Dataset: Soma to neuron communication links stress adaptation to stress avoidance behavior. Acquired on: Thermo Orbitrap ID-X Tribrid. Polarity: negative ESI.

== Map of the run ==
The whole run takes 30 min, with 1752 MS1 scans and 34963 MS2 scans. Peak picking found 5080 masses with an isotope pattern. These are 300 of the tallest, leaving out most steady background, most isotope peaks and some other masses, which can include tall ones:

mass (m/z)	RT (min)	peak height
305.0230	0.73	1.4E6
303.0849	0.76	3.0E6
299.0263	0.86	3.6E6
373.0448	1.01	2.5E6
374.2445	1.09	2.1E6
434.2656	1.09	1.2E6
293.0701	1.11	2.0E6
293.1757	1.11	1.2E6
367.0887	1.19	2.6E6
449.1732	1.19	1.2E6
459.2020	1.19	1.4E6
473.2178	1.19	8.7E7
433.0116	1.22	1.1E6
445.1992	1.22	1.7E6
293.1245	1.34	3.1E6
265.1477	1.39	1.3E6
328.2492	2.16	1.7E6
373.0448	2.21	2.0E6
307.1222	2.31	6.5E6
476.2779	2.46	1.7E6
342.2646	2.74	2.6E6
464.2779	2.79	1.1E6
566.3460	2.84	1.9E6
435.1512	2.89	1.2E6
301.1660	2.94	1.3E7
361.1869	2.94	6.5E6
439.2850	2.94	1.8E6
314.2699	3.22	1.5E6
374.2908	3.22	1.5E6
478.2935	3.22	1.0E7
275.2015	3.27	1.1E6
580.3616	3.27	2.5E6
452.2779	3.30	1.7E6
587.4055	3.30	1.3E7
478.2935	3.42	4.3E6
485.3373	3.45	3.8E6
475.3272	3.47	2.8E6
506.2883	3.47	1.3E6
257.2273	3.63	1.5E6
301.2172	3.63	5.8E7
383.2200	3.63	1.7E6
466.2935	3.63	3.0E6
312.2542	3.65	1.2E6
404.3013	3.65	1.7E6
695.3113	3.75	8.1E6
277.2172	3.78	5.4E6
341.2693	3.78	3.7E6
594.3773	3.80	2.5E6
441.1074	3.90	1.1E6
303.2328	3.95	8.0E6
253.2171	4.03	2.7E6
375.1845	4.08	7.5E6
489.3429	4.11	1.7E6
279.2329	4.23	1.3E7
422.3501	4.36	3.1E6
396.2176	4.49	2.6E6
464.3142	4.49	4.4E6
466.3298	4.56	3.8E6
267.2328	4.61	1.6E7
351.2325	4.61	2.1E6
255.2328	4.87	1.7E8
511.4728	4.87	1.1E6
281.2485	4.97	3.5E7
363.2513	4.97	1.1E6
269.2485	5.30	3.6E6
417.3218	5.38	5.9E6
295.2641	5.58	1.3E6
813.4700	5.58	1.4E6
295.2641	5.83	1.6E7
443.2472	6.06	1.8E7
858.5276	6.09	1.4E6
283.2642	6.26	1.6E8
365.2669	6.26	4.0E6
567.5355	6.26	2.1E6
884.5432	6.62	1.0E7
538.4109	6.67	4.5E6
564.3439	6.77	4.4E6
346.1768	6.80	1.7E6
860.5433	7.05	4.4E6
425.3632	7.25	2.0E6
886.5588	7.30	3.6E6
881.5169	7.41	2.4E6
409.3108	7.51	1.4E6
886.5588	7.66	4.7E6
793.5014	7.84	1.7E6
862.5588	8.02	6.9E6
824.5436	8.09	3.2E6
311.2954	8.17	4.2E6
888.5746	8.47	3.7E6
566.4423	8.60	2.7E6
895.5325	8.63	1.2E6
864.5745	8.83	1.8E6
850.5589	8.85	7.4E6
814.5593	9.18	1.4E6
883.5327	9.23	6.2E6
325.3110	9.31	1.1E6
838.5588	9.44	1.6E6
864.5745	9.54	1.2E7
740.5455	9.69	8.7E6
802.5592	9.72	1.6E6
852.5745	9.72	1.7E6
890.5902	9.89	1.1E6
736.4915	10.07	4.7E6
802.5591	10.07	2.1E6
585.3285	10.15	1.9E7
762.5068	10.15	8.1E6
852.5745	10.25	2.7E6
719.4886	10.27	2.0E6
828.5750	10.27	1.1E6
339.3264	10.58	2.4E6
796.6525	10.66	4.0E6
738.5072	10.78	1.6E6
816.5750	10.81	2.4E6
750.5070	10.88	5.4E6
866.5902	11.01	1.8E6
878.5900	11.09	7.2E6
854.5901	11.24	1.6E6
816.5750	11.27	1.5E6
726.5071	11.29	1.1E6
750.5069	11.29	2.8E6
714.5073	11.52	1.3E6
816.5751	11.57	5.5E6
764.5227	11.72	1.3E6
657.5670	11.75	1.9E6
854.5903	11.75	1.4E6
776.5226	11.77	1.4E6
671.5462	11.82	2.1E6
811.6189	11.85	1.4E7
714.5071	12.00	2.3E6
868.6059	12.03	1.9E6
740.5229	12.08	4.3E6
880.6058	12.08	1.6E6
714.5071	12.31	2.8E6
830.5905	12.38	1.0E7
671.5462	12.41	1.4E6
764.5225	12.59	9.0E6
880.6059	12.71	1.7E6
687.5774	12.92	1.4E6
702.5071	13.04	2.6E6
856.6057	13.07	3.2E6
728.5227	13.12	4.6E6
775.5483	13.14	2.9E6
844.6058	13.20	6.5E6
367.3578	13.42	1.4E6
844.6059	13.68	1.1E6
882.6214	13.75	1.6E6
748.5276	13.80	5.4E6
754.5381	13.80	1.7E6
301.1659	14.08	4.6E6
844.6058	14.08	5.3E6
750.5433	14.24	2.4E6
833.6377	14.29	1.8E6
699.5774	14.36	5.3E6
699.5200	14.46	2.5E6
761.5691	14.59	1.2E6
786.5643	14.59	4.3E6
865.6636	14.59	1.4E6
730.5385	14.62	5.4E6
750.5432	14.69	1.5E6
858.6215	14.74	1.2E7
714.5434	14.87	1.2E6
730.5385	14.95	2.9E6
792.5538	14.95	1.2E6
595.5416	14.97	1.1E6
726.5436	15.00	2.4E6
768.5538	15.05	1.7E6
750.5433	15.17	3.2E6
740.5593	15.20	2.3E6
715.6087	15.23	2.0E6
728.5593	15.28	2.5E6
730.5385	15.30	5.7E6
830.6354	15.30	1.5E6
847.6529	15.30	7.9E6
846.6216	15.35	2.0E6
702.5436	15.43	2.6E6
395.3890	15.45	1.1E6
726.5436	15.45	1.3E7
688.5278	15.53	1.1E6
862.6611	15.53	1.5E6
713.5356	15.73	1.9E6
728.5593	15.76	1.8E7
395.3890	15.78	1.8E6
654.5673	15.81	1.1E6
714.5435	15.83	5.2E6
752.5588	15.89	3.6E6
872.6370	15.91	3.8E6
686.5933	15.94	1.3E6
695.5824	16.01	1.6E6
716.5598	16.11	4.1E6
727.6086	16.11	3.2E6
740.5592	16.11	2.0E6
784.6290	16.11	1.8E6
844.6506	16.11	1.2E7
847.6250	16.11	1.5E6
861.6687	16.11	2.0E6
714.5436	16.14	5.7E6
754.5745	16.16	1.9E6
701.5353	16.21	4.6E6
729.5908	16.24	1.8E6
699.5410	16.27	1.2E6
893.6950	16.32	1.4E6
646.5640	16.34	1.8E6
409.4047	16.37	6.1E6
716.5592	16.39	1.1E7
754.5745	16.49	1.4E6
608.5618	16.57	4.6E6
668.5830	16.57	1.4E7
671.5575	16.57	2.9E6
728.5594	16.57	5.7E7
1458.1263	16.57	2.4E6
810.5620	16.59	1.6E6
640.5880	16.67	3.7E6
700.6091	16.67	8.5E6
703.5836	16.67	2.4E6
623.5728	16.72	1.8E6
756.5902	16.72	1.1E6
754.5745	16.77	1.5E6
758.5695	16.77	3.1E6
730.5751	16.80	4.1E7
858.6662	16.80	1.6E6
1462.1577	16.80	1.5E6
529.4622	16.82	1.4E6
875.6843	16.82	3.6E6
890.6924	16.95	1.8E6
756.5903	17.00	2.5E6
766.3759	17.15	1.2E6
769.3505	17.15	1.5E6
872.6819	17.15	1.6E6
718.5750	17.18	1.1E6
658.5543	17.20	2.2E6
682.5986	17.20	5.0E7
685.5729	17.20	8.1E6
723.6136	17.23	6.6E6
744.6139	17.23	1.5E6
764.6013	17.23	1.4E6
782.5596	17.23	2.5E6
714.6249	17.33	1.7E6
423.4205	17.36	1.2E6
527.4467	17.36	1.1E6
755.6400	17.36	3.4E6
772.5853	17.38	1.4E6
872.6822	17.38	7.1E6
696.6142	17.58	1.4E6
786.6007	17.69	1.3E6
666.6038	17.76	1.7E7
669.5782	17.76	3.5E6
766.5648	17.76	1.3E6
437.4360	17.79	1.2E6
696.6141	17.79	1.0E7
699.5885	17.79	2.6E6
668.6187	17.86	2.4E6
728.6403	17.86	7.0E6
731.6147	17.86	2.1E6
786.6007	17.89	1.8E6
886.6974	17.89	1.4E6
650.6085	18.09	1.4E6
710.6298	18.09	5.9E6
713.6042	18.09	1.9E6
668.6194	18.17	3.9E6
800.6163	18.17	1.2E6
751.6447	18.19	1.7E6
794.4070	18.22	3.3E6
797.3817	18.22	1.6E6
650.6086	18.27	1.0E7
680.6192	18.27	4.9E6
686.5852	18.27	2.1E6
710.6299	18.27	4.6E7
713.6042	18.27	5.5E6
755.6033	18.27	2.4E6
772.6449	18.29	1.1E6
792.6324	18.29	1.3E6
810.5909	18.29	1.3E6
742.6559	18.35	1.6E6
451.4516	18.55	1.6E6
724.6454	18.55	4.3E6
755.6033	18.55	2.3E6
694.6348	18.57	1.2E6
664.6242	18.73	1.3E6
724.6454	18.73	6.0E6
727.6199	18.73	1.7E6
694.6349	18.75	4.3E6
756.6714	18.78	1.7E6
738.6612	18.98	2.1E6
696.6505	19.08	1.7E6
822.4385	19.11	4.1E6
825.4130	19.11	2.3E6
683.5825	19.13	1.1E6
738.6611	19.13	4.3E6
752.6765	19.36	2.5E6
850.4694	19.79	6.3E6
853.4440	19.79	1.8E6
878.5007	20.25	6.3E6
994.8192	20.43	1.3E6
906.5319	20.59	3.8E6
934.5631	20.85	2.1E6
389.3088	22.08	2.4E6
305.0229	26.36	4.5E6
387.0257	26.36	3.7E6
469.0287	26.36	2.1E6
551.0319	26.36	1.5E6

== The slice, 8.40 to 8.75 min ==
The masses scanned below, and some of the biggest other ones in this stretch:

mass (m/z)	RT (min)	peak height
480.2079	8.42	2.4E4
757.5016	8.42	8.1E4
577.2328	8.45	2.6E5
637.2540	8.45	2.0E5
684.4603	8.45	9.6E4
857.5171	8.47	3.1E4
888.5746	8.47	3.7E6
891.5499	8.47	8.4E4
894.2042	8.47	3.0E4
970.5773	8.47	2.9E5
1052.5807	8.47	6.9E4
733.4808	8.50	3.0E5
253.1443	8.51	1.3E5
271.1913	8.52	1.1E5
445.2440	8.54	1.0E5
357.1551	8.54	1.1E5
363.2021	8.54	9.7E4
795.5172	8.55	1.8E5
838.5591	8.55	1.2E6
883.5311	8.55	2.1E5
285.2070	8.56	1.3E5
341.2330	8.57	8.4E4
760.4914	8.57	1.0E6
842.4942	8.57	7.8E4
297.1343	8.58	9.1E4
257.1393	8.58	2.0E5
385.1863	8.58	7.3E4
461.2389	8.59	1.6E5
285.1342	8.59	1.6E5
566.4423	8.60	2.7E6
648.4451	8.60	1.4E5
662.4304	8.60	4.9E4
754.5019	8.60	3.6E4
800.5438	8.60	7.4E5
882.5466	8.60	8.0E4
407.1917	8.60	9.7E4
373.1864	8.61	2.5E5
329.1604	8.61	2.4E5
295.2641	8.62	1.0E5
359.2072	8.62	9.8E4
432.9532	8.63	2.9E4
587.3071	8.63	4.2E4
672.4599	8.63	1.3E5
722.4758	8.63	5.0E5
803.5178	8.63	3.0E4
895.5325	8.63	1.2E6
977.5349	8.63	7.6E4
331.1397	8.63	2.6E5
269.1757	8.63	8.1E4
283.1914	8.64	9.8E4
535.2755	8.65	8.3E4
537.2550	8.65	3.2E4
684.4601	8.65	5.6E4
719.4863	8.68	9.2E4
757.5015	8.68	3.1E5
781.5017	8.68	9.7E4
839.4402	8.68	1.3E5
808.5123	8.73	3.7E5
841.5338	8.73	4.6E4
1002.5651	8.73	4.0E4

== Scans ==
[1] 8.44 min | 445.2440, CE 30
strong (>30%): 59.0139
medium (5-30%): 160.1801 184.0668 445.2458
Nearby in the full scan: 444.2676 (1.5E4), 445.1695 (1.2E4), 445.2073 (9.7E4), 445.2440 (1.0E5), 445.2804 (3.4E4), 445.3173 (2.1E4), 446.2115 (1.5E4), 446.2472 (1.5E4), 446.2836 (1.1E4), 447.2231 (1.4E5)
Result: Ion formula probably C22H37O9-. This scan alone may not settle the call. The spectrum may be mixed.
Peak formulas, by exact mass: m/z 445.2458 C22H37O9- precursor | m/z 59.0139 C2H3O2-

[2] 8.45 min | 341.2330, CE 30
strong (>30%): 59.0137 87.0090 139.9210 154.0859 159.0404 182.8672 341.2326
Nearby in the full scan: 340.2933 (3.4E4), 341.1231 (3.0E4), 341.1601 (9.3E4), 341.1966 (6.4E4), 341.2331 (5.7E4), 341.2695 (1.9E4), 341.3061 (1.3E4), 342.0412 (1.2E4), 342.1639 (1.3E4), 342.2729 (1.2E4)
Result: Ion formula probably C19H33O5-. The spectrum may be mixed.

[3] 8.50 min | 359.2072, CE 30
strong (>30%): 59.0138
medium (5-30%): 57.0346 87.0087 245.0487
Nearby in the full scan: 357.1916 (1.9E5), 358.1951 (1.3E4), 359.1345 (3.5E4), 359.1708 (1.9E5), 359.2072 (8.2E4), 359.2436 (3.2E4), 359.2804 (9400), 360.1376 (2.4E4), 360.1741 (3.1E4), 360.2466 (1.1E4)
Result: Ion formula C18H31O7-; adduct and structure open.
Peak formulas, by exact mass: m/z 87.0087 C3H3O3- | m/z 59.0138 C2H3O2- | m/z 57.0346 C3H5O-

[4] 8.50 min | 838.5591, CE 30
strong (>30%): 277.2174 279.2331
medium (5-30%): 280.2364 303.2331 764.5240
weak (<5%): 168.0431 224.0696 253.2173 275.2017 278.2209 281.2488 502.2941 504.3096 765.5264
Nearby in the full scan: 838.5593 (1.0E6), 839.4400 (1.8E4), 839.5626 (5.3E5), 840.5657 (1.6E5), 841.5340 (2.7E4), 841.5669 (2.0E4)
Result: Lipid: PC 18:2_18:3 (C44H78NO8P, [M+CH3COO]-). Double-bond positions are not determined.
Peak formulas, by exact mass: m/z 764.5240 C43H75NO8P- (loss of C3H6O2) | m/z 303.2331 C20H31O2- | m/z 279.2331 C18H31O2- | m/z 277.2174 C18H29O2- | m/z 168.0431 C4H11NO4P-

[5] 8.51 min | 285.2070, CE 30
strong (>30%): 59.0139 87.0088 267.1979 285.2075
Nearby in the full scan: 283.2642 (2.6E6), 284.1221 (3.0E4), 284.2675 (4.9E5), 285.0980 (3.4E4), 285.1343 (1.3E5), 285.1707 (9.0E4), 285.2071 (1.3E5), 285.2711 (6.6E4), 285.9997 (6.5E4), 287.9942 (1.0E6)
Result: Ion formula C16H29O4-; adduct and structure open.
Peak formulas, by exact mass: m/z 285.2075 C16H29O4- precursor | m/z 87.0088 C3H3O3- | m/z 59.0139 C2H3O2-

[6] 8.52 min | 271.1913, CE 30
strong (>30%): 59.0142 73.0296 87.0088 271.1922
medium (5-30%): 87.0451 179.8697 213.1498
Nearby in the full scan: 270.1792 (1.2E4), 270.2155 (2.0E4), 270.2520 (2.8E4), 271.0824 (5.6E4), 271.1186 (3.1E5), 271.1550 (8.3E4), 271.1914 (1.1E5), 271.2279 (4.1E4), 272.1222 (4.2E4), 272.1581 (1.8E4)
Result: Ion formula C15H27O4-; adduct and structure open.
Peak formulas, by exact mass: m/z 271.1922 C15H27O4- precursor | m/z 213.1498 C12H21O3- (loss of C3H6O) | m/z 87.0451 C4H7O2- | m/z 87.0088 C3H3O3- | m/z 73.0296 C3H5O2- | m/z 59.0142 C2H3O2-

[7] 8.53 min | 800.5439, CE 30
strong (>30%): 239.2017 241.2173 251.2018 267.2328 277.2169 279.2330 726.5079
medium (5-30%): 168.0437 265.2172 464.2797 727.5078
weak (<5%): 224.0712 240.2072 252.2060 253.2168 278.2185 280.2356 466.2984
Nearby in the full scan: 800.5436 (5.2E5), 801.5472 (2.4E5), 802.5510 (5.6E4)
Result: Fragments are those of a phosphatidylcholine. Mass fits PC 33:3, C41H76NO8P, as [M+CH3COO]-.
Peak formulas, by exact mass: m/z 726.5079 C40H73NO8P- (loss of C3H6O2) | m/z 279.2330 C18H31O2- | m/z 277.2169 C18H29O2- | m/z 267.2328 C17H31O2- | m/z 265.2172 C17H29O2- | m/z 253.2168 C16H29O2- | m/z 251.2018 C16H27O2- | m/z 241.2173 C15H29O2- | m/z 239.2017 C15H27O2- | m/z 224.0712 C14H10NO2- | m/z 168.0437 C4H11NO4P-

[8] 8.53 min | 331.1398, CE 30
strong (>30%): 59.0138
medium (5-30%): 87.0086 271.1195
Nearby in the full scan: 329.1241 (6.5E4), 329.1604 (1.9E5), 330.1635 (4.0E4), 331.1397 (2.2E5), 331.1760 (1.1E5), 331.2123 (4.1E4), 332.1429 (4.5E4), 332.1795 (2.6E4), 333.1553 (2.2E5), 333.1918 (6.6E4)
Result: Ion formula C15H23O8-; adduct and structure open.
Peak formulas, by exact mass: m/z 271.1195 C13H19O6- (loss of C2H4O2) | m/z 87.0086 C3H3O3- | m/z 59.0138 C2H3O2-

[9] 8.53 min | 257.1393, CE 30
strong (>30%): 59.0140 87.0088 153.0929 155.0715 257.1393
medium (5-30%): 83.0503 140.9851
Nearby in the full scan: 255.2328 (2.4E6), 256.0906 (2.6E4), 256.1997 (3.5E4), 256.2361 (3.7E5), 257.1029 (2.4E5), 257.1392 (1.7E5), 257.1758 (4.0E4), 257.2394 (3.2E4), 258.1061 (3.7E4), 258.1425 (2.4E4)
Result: Ion formula C13H21O5-; adduct and structure open.
Peak formulas, by exact mass: m/z 257.1393 C13H21O5- precursor | m/z 155.0715 C8H11O3- | m/z 153.0929 C9H13O2- | m/z 87.0088 C3H3O3- | m/z 83.0503 C5H7O- | m/z 59.0140 C2H3O2-

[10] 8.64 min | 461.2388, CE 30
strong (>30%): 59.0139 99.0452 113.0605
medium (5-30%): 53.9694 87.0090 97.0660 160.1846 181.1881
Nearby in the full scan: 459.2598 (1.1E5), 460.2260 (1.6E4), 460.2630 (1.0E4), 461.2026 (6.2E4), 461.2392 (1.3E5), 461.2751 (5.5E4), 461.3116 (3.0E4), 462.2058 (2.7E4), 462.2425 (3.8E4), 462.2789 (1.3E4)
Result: Ion formula probably C22H37O10-. The spectrum may be mixed.
Peak formulas, by exact mass: m/z 113.0605 C6H9O2- | m/z 99.0452 C5H7O2- | m/z 97.0660 C6H9O- | m/z 87.0090 C3H3O3- | m/z 59.0139 C2H3O2-

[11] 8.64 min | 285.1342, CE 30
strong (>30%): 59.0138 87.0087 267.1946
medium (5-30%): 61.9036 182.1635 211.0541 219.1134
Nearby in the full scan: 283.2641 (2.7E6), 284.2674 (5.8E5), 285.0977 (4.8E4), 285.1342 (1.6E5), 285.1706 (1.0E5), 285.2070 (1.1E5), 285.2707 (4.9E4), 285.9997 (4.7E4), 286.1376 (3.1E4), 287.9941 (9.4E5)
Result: Ion formula C14H21O6-; adduct and structure open. This scan alone may not settle the call. The spectrum may be mixed.
Peak formulas, by exact mass: m/z 87.0087 C3H3O3- | m/z 59.0138 C2H3O2-

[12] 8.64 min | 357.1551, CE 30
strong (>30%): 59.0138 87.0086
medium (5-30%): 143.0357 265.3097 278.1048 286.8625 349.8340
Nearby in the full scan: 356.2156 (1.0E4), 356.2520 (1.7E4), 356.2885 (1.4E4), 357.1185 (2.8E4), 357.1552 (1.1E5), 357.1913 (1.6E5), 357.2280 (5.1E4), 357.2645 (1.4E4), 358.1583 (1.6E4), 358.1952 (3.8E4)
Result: Ion formula probably C17H25O8-. The spectrum may be mixed.
Peak formulas, by exact mass: m/z 143.0357 C6H7O4- | m/z 87.0086 C3H3O3- | m/z 59.0138 C2H3O2-

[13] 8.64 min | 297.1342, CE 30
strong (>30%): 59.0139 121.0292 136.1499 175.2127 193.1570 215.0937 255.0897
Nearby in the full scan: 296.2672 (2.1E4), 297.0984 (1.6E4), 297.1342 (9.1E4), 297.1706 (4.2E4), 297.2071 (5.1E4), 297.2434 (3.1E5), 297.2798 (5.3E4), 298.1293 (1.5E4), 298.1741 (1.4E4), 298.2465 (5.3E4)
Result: Ion formula probably C15H21O6-. This scan alone may not settle the call. The spectrum may be mixed.

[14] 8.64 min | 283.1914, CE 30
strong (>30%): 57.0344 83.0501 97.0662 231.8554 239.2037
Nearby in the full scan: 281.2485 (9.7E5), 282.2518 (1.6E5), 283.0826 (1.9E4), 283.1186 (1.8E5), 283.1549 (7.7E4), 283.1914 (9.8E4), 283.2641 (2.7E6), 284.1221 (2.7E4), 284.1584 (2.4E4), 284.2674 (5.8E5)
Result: Ion formula probably C16H27O4-. The spectrum may be mixed.
Peak formulas, by exact mass: m/z 97.0662 C6H9O- | m/z 83.0501 C5H7O- | m/z 57.0344 C3H5O-

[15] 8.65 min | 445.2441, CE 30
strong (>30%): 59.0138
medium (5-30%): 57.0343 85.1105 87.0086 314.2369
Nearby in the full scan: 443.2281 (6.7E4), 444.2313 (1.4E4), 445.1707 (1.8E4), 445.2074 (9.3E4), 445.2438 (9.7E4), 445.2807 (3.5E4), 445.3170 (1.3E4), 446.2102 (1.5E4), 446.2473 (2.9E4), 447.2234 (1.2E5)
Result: Ion formula probably C22H37O9-. The spectrum may be mixed.
Peak formulas, by exact mass: m/z 87.0086 C3H3O3- | m/z 59.0138 C2H3O2- | m/z 57.0343 C3H5O-

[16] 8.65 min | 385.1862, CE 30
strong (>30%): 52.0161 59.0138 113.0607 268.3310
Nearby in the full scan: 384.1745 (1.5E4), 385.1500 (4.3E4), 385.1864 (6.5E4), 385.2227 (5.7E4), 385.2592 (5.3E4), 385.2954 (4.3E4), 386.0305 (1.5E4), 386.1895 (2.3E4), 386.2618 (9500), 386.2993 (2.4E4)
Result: Ion formula probably C19H29O8-. The spectrum may be mixed.
Peak formulas, by exact mass: m/z 113.0607 C6H9O2- | m/z 59.0138 C2H3O2-

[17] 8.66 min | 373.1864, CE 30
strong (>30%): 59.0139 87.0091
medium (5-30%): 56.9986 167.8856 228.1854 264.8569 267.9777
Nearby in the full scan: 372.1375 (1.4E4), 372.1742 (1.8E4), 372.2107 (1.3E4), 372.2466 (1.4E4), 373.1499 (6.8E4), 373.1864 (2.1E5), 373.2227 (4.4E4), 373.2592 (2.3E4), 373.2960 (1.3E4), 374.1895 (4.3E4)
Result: Ion formula probably C18H29O8-.
Peak formulas, by exact mass: m/z 87.0091 C3H3O3- | m/z 59.0139 C2H3O2- | m/z 56.9986 C2HO2-

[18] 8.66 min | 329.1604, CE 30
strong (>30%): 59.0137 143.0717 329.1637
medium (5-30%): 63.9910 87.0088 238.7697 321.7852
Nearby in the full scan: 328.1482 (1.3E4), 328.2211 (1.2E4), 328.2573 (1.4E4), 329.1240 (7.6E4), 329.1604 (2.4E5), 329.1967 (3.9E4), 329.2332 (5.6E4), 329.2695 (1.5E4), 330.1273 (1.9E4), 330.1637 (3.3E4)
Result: Tentative formulas, best first: C16H25O7-, score 0.74. If C16H25O7-: peaks explained: 143.0717 C7H11O3-, 87.0088 C3H3O3-, 59.0137 C2H3O2-. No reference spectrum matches.

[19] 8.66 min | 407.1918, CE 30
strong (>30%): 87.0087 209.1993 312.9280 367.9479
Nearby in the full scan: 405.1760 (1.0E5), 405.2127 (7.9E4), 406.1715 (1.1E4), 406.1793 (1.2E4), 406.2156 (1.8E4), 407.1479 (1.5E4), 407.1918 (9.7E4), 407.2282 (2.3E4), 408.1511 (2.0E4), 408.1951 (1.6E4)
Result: Ion formula C18H31O10-; adduct and structure open. Some main peaks are unassigned, so the spectrum may be mixed.

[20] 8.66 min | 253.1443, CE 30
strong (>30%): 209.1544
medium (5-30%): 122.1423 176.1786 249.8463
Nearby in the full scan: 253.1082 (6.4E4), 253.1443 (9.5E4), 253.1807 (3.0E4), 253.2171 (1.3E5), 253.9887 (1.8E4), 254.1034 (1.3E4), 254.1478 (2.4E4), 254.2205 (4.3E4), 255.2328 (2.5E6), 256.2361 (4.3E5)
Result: C14H21O4-; most likely C14H22O4 as [M-H]-. No structure assigned. The spectrum may be mixed.
Chance of each structure for C14H22O4 [M-H]-: 0.26 C=C1C(=O)OC(CCCCCCCC)C1C(=O)O | 0.74 other
Peak formulas, by exact mass: m/z 209.1544 C13H21O2- (loss of CO2)

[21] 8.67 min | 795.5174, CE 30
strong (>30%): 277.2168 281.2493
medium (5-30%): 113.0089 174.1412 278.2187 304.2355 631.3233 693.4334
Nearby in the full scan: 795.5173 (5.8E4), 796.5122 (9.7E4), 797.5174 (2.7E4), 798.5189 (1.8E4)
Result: Ion formula probably C44H76O10P-.
Peak formulas, by exact mass: m/z 281.2493 C18H33O2- | m/z 277.2168 C18H29O2-

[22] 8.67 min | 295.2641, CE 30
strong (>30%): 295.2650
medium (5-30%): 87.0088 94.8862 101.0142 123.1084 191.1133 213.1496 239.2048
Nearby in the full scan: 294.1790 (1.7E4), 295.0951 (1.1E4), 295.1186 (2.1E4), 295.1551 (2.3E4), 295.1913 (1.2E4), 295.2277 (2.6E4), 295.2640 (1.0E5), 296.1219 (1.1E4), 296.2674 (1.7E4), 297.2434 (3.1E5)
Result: Ion formula probably C19H35O2-. Another ion of the same compound would help confirm this. The spectrum may be mixed.

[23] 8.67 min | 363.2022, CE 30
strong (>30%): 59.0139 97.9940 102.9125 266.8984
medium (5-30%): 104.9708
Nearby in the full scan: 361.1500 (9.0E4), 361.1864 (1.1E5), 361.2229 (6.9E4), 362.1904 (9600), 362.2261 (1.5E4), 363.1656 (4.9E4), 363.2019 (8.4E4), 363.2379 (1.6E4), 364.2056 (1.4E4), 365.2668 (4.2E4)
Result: Ion formula C17H31O8-; adduct and structure open. This scan alone may not settle the call. Some main peaks are unassigned, so the spectrum may be mixed.

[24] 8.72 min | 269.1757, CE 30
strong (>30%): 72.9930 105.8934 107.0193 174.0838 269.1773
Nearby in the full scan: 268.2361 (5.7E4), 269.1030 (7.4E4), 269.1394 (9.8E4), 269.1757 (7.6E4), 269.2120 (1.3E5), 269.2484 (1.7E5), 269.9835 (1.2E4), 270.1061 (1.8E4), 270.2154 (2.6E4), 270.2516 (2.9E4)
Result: Ion formula probably C15H25O4-. The spectrum may be mixed.

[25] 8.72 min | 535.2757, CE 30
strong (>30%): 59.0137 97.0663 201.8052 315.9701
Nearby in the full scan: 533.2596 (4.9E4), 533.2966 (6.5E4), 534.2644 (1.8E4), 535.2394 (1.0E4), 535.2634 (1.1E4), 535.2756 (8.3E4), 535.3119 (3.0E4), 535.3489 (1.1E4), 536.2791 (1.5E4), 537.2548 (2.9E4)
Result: Ion formula probably C25H43O12-. Another ion of the same compound would help confirm this.
Peak formulas, by exact mass: m/z 97.0663 C6H9O- | m/z 59.0137 C2H3O2-

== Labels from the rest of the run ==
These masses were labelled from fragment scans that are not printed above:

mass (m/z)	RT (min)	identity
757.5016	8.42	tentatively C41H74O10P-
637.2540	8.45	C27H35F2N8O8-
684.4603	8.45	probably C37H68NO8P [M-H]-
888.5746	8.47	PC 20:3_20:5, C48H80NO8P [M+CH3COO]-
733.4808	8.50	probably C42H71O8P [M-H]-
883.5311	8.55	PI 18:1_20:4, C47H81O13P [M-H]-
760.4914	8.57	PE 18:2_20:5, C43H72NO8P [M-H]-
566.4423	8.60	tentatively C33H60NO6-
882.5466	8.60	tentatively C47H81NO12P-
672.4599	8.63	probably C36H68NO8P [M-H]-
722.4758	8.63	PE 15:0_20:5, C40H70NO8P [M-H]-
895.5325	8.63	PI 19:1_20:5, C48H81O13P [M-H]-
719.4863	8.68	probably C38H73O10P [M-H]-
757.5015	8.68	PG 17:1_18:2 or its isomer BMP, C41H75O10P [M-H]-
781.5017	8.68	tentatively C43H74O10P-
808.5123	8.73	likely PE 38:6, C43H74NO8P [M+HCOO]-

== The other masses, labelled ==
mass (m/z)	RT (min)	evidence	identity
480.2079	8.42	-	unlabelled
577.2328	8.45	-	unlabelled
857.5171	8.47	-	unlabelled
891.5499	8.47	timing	probably [M+NO3]- of the molecule that gives 888.5746 (PC 20:3_20:5)
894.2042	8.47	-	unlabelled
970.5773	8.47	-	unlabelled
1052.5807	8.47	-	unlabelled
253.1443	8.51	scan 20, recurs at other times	probably C14H22O4 [M-H]- (the spectrum may be mixed) (perhaps background, or a peak's tail)
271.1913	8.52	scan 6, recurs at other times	C15H27O4- (perhaps background, or a peak's tail)
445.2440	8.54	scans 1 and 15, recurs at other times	tentatively C22H37O9- (the spectrum may be mixed) (perhaps background, or a peak's tail)
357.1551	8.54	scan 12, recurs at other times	tentatively C17H25O8- (the spectrum may be mixed) (perhaps background, or a peak's tail)
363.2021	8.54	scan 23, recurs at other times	probably C17H31O8- (the spectrum may be mixed) (perhaps background, or a peak's tail)
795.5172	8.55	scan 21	tentatively C44H76O10P-
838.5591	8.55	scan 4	PC 18:2_18:3, C44H78NO8P [M+CH3COO]-
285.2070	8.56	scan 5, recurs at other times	C16H29O4- (perhaps background, or a peak's tail)
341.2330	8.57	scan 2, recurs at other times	tentatively C19H33O5- (the spectrum may be mixed) (perhaps background, or a peak's tail)
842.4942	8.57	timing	probably [M-H+CH3COONa]- of the molecule that gives 760.4914 (PE 18:2_20:5)
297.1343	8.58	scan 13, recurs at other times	tentatively C15H21O6- (the spectrum may be mixed) (perhaps background, or a peak's tail)
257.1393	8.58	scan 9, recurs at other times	C13H21O5- (perhaps background, or a peak's tail)
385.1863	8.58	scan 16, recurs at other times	tentatively C19H29O8- (the spectrum may be mixed) (perhaps background, or a peak's tail)
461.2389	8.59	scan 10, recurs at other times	tentatively C22H37O10- (the spectrum may be mixed) (perhaps background, or a peak's tail)
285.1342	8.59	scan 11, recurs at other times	probably C14H21O6- (the spectrum may be mixed) (perhaps background, or a peak's tail)
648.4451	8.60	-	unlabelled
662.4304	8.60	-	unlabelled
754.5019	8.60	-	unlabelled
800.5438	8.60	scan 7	PC 33:3, C41H76NO8P [M+CH3COO]-
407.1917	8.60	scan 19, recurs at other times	probably C18H31O10- (the spectrum may be mixed) (perhaps background, or a peak's tail)
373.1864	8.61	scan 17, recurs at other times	tentatively C18H29O8- (perhaps background, or a peak's tail)
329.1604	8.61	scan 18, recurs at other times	unlabelled (perhaps background, or a peak's tail)
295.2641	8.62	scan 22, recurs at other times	tentatively C19H35O2- (the spectrum may be mixed) (perhaps background, or a peak's tail)
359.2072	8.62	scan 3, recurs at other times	C18H31O7- (perhaps background, or a peak's tail)
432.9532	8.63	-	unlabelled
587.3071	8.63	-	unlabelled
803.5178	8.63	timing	probably [M+NO3]- of the molecule that gives 800.5438 (PC 33:3)
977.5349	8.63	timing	probably [M-H+CH3COONa]- of the molecule that gives 895.5325 (PI 19:1_20:5)
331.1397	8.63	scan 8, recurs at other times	C15H23O8- (perhaps background, or a peak's tail)
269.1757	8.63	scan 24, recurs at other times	tentatively C15H25O4- (the spectrum may be mixed) (perhaps background, or a peak's tail)
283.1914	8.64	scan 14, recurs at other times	tentatively C16H27O4- (the spectrum may be mixed) (perhaps background, or a peak's tail)
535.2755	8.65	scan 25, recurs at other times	tentatively C25H43O12- (perhaps background, or a peak's tail)
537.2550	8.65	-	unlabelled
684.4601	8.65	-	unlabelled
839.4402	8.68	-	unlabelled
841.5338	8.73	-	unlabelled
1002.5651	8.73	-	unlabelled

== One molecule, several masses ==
- At 8.47 min, 2 masses probably come from one molecule, PC 20:3_20:5 (C48H80NO8P): 888.5746 [M+CH3COO]- and 891.5499 [M+NO3]-.
- At 8.57 min, 2 masses probably come from one molecule, PE 18:2_20:5 (C43H72NO8P): 760.4914 [M-H]- and 842.4942 [M-H+CH3COONa]-.
- At 8.60 min, 2 masses probably come from one molecule, PC 33:3 (C41H76NO8P): 800.5438 [M+CH3COO]- and 803.5178 [M+NO3]-.
- At 8.63 min, 2 masses probably come from one molecule, PI 19:1_20:5 (C48H81O13P): 895.5325 [M-H]- and 977.5349 [M-H+CH3COONa]-.